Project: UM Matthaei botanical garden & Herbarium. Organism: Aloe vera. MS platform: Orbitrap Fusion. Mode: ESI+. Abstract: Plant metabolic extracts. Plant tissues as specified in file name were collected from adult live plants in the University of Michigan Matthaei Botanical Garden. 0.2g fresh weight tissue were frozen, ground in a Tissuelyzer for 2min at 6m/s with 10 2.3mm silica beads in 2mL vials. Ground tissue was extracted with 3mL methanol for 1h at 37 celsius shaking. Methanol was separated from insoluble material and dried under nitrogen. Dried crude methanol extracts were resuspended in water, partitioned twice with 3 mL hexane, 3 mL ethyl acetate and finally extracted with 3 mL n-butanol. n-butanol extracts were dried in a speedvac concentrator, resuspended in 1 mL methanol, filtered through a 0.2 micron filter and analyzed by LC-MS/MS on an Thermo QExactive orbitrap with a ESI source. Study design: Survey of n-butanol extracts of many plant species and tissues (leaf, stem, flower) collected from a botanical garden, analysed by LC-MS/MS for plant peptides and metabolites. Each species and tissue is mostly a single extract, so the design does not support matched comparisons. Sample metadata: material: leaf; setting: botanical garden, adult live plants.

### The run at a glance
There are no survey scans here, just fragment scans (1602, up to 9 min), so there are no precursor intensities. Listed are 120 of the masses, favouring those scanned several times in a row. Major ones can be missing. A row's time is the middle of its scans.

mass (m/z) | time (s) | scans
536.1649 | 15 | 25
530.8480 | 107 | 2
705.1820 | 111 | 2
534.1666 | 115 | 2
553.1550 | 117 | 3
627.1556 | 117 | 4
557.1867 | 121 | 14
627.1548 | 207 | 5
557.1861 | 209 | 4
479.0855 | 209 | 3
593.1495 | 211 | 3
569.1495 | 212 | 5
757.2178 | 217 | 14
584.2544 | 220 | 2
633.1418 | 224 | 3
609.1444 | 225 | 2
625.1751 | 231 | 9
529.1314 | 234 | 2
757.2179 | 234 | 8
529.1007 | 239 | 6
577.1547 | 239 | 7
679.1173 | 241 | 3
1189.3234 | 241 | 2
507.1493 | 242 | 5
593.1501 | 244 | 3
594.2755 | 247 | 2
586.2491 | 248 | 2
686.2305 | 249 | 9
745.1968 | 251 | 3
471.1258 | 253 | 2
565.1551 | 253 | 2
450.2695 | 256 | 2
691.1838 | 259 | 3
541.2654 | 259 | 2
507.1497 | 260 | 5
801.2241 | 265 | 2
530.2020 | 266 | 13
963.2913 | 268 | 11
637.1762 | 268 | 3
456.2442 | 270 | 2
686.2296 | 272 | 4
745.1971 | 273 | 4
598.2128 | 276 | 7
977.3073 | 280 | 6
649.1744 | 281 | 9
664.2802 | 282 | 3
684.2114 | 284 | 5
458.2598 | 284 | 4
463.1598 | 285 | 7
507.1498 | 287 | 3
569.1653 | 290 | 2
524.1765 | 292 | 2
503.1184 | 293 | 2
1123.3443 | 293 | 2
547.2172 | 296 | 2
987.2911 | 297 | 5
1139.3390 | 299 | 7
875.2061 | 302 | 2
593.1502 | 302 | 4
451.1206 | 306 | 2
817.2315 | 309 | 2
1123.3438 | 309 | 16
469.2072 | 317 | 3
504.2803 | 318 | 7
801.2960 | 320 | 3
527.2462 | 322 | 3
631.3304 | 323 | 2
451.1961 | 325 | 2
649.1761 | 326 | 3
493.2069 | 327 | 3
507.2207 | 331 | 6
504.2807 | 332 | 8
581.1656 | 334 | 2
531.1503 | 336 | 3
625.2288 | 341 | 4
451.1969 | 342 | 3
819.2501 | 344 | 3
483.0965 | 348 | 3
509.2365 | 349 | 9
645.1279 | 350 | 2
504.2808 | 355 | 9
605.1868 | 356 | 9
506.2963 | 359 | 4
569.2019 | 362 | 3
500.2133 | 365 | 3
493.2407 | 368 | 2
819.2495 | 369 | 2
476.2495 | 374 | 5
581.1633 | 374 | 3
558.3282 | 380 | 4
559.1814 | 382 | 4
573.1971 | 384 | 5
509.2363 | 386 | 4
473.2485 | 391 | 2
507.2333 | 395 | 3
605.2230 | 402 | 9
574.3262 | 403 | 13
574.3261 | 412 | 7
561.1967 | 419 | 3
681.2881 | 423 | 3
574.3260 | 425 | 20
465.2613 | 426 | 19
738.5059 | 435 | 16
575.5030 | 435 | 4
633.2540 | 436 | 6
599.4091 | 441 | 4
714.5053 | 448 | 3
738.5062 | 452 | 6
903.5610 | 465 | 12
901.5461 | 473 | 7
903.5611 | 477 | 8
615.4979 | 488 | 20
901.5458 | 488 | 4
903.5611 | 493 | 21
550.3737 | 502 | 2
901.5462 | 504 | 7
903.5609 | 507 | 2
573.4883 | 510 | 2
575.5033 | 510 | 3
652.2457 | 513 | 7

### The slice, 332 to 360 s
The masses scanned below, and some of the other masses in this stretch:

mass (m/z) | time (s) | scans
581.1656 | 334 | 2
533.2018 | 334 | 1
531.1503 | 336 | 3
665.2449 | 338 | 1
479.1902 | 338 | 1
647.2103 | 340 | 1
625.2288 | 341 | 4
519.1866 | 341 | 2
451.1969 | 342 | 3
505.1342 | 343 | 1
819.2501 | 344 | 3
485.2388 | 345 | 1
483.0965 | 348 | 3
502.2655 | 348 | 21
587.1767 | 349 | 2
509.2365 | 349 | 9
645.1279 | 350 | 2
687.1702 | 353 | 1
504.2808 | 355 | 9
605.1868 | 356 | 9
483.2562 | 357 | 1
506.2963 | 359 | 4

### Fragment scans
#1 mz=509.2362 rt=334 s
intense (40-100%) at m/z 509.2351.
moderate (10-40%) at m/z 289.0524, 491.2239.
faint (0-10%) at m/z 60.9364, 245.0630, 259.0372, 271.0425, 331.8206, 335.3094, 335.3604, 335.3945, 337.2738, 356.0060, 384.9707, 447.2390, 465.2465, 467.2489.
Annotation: Ion C24H38NaO10+, likely [M+Na]+ of C24H38O10; structure open. (p = 0.95).
Peak formulas, by exact mass: 509.2351: C24H38NaO10+ precursor; 491.2239: C24H36NaO9+ (loss of H2O); 465.2465: C23H38NaO8+ (loss of CO2); 337.2738: C21H37O3+; 289.0524: C9H14NaO9+; 271.0425: C9H12NaO8+; 245.0630: C8H14NaO7+

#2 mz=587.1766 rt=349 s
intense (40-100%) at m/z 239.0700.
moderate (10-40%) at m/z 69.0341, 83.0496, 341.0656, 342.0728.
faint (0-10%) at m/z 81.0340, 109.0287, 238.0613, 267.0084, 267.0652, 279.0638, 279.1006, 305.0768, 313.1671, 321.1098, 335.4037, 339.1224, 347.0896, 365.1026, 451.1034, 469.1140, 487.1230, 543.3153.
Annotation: Best ion formula, uncertain: C29H31O13+. (p = 0.80).
Peak formulas, by exact mass: 487.1230: C24H23O11+; 469.1140: C24H21O10+; 365.1026: C21H17O6+; 342.0728: C18H14O7+•; 341.0656: C18H13O7+; 339.1224: C20H19O5+; 267.0652: C16H11O4+; 239.0700: C15H11O3+; 109.0287: C6H5O2+; 83.0496: C5H7O+; 69.0341: C4H5O+

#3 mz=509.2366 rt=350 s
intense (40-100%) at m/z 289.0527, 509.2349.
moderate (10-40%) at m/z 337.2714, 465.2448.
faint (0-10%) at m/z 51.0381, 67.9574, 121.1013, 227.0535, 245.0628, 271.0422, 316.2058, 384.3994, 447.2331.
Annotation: Ion C24H38NaO10+, likely [M+Na]+ of C24H38O10; structure open. (p = 0.95).
Peak formulas, by exact mass: 509.2349: C24H38NaO10+ precursor; 465.2448: C23H38NaO8+ (loss of CO2); 289.0527: C9H14NaO9+; 271.0422: C9H12NaO8+; 245.0628: C8H14NaO7+; 227.0535: C8H12NaO6+; 121.1013: C9H13+

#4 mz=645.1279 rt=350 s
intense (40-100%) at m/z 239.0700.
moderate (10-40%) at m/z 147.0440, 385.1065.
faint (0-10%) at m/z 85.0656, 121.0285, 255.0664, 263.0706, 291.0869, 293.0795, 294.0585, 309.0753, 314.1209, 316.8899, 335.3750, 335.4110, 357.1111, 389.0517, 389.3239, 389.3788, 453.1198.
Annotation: Tentative formulas, best first: C26H29O19+, score 0.71. The first would be C26H28O19 as [M+H]+. Assuming C26H29O19+: peaks explained: 389.0517 C18H13O10+, 385.1065 C24H17O5+, 357.1111 C23H17O4+, 291.0869 C15H15O6+, 263.0706 C17H11O3+, 239.0700 C15H11O3+, 147.0440 C9H7O2+, 121.0285 C7H5O2+.

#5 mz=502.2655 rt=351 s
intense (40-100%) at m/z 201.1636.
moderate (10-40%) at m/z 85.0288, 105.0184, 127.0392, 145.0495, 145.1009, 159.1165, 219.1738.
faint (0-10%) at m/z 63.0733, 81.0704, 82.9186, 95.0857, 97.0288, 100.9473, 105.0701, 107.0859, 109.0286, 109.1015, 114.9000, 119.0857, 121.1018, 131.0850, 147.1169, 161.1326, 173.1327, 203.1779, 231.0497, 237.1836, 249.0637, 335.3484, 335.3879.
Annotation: Ion C24H40NO10+, likely [M+NH4]+ of C24H36O10; structure open. (p = 0.96).
Peak formulas, by exact mass: 231.0497: C9H11O7+; 219.1738: C15H23O+; 201.1636: C15H21+; 159.1165: C12H15+; 147.1169: C11H15+; 145.1009: C11H13+; 145.0495: C6H9O4+; 131.0850: C10H11+; 127.0392: C6H7O3+; 119.0857: C9H11+; 109.1015: C8H13+; 109.0286: C6H5O2+; 107.0859: C8H11+; 105.0701: C8H9+; 105.0184: C3H5O4+; 97.0288: C5H5O2+; 85.0288: C4H5O2+; 81.0704: C6H9+

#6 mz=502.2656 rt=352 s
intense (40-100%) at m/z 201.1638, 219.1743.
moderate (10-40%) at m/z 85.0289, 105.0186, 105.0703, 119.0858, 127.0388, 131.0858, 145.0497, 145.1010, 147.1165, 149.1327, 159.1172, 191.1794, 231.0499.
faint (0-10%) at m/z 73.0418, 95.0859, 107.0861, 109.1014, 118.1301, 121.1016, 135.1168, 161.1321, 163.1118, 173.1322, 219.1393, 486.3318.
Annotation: Ion C24H40NO10+, likely [M+NH4]+ of C24H36O10; structure open. (p = 0.96).
Peak formulas, by exact mass: 231.0499: C9H11O7+; 219.1743: C15H23O+; 201.1638: C15H21+; 191.1794: C14H23+; 173.1322: C13H17+; 163.1118: C11H15O+; 161.1321: C12H17+; 159.1172: C12H15+; 149.1327: C11H17+; 147.1165: C11H15+; 145.1010: C11H13+; 145.0497: C6H9O4+; 135.1168: C10H15+; 131.0858: C10H11+; 127.0388: C6H7O3+; 121.1016: C9H13+; 119.0858: C9H11+; 109.1014: C8H13+; 107.0861: C8H11+; 105.0703: C8H9+; 105.0186: C3H5O4+; 95.0859: C7H11+; 85.0289: C4H5O2+

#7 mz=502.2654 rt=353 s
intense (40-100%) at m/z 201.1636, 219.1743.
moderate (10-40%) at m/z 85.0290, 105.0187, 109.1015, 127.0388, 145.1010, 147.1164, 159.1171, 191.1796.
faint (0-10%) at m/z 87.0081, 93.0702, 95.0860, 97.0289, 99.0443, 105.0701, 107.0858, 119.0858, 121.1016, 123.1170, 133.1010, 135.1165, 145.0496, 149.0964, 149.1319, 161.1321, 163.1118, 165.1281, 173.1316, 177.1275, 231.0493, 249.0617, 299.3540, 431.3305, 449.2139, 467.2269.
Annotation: Ion C24H40NO10+, likely [M+NH4]+ of C24H36O10; structure open. (p = 0.97).
Peak formulas, by exact mass: 467.2269: C24H35O9+ (loss of H2O + NH3); 231.0493: C9H11O7+; 219.1743: C15H23O+; 201.1636: C15H21+; 191.1796: C14H23+; 163.1118: C11H15O+; 161.1321: C12H17+; 159.1171: C12H15+; 149.1319: C11H17+; 149.0964: C10H13O+; 147.1164: C11H15+; 145.1010: C11H13+; 145.0496: C6H9O4+; 135.1165: C10H15+; 133.1010: C10H13+; 127.0388: C6H7O3+; 123.1170: C9H15+; 121.1016: C9H13+; 119.0858: C9H11+; 109.1015: C8H13+; 107.0858: C8H11+; 105.0701: C8H9+; 105.0187: C3H5O4+; 99.0443: C5H7O2+; 97.0289: C5H5O2+; 95.0860: C7H11+; 93.0702: C7H9+; 85.0290: C4H5O2+

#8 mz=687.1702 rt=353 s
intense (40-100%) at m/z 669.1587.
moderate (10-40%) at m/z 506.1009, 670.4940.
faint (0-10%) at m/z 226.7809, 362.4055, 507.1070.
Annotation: Ion C36H31O14+, likely [M+H]+ of C36H30O14; structure open. A better scan would help confirm this. (p = 0.84).
Peak formulas, by exact mass: 669.1587: C36H29O13+ (loss of H2O); 506.1009: C30H18O8+•

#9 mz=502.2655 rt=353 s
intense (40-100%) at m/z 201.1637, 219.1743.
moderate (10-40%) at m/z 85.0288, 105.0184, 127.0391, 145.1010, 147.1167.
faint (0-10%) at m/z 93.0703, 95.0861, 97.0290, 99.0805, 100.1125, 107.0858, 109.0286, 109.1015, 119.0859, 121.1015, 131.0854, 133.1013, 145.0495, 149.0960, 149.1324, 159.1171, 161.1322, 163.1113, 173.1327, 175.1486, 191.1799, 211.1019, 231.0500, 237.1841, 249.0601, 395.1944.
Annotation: Ion C24H40NO10+, likely [M+NH4]+ of C24H36O10; structure open. (p = 0.96).
Peak formulas, by exact mass: 249.0601: C9H13O8+; 231.0500: C9H11O7+; 219.1743: C15H23O+; 201.1637: C15H21+; 191.1799: C14H23+; 173.1327: C13H17+; 163.1113: C11H15O+; 161.1322: C12H17+; 159.1171: C12H15+; 149.1324: C11H17+; 149.0960: C10H13O+; 147.1167: C11H15+; 145.1010: C11H13+; 145.0495: C6H9O4+; 127.0391: C6H7O3+; 121.1015: C9H13+; 119.0859: C9H11+; 109.1015: C8H13+; 107.0858: C8H11+; 105.0184: C3H5O4+; 93.0703: C7H9+; 85.0288: C4H5O2+

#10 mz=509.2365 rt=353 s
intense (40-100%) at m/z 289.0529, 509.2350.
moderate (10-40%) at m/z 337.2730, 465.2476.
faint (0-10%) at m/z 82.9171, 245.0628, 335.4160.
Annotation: Ion C24H38NaO10+, likely [M+Na]+ of C24H38O10; structure open. (p = 0.98).
Peak formulas, by exact mass: 509.2350: C24H38NaO10+ precursor; 465.2476: C23H38NaO8+ (loss of CO2); 289.0529: C9H14NaO9+; 245.0628: C8H14NaO7+

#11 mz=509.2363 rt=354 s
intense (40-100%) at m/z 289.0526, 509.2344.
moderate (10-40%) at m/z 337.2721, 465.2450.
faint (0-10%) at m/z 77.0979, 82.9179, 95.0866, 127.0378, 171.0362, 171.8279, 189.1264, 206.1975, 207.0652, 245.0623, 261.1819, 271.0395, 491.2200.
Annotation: Ion C24H38NaO10+, likely [M+Na]+ of C24H38O10; structure open. (p = 0.95).
Peak formulas, by exact mass: 509.2344: C24H38NaO10+ precursor; 465.2450: C23H38NaO8+ (loss of CO2); 289.0526: C9H14NaO9+; 261.1819: C15H26NaO2+; 245.0623: C8H14NaO7+; 207.0652: C11H11O4+; 95.0866: C7H11+

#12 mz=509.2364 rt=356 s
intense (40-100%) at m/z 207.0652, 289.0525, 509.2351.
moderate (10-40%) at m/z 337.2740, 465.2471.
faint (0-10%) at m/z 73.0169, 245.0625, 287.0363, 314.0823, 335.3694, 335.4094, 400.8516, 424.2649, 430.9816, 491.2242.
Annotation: Ion C24H38NaO10+, likely [M+Na]+ of C24H38O10; structure open. (p = 0.92).
Peak formulas, by exact mass: 509.2351: C24H38NaO10+ precursor; 491.2242: C24H36NaO9+ (loss of H2O); 465.2471: C23H38NaO8+ (loss of CO2); 337.2740: C21H37O3+; 289.0525: C9H14NaO9+; 287.0363: C9H12NaO9+; 245.0625: C8H14NaO7+; 207.0652: C11H11O4+

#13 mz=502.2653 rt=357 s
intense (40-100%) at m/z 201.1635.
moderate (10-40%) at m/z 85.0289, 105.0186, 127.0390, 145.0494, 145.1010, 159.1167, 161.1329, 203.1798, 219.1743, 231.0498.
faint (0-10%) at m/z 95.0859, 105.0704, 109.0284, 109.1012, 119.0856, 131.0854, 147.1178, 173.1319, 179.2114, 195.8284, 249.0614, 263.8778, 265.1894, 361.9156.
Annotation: Ion C24H40NO10+, likely [M+NH4]+ of C24H36O10; structure open. (p = 0.95).
Peak formulas, by exact mass: 249.0614: C9H13O8+; 231.0498: C9H11O7+; 219.1743: C15H23O+; 203.1798: C15H23+; 201.1635: C15H21+; 173.1319: C13H17+; 161.1329: C12H17+; 159.1167: C12H15+; 147.1178: C11H15+; 145.1010: C11H13+; 145.0494: C6H9O4+; 131.0854: C10H11+; 127.0390: C6H7O3+; 119.0856: C9H11+; 109.1012: C8H13+; 109.0284: C6H5O2+; 105.0704: C8H9+; 105.0186: C3H5O4+; 95.0859: C7H11+; 85.0289: C4H5O2+

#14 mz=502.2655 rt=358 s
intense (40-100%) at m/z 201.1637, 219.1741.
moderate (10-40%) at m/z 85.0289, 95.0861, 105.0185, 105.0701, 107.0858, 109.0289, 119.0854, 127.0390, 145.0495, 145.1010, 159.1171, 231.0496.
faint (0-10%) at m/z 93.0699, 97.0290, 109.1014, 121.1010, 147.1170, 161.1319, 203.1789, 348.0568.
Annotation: Ion C24H40NO10+, likely [M+NH4]+ of C24H36O10; structure open. (p = 0.97). Likely class: Prenol lipids.
Peak formulas, by exact mass: 231.0496: C9H11O7+; 219.1741: C15H23O+; 203.1789: C15H23+; 201.1637: C15H21+; 161.1319: C12H17+; 159.1171: C12H15+; 147.1170: C11H15+; 145.1010: C11H13+; 145.0495: C6H9O4+; 127.0390: C6H7O3+; 121.1010: C9H13+; 119.0854: C9H11+; 109.1014: C8H13+; 109.0289: C6H5O2+; 107.0858: C8H11+; 105.0701: C8H9+; 105.0185: C3H5O4+; 97.0290: C5H5O2+; 95.0861: C7H11+; 93.0699: C7H9+; 85.0289: C4H5O2+

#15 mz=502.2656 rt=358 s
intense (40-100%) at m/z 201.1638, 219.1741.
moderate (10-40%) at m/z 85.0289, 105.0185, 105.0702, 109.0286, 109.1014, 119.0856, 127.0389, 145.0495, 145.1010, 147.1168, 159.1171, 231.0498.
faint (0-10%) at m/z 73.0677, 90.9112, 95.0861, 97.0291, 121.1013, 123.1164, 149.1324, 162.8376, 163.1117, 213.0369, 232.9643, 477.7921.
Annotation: Ion C24H40NO10+, likely [M+NH4]+ of C24H36O10; structure open. (p = 0.95).
Peak formulas, by exact mass: 231.0498: C9H11O7+; 219.1741: C15H23O+; 201.1638: C15H21+; 163.1117: C11H15O+; 159.1171: C12H15+; 149.1324: C11H17+; 147.1168: C11H15+; 145.1010: C11H13+; 145.0495: C6H9O4+; 127.0389: C6H7O3+; 123.1164: C9H15+; 121.1013: C9H13+; 119.0856: C9H11+; 109.1014: C8H13+; 109.0286: C6H5O2+; 105.0702: C8H9+; 105.0185: C3H5O4+; 97.0291: C5H5O2+; 95.0861: C7H11+; 85.0289: C4H5O2+

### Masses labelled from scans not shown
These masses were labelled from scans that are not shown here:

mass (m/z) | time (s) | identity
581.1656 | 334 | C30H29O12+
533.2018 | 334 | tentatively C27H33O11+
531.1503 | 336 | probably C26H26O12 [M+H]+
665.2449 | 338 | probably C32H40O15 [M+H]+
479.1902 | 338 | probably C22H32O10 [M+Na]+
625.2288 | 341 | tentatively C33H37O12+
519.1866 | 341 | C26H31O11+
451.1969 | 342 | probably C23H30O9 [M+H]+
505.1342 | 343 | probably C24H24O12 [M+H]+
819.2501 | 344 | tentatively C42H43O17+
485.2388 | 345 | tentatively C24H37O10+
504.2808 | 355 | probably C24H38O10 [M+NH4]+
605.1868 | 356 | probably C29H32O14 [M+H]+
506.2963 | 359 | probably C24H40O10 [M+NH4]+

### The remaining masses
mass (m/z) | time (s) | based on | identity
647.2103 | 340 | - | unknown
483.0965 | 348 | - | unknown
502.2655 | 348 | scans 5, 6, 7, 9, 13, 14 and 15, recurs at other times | probably C24H36O10 [M+NH4]+ (perhaps background, or a peak's tail)
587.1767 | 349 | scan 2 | tentatively C29H31O13+
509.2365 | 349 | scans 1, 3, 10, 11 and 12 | probably C24H38O10 [M+Na]+
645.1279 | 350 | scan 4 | unknown
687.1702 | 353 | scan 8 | probably C36H30O14 [M+H]+
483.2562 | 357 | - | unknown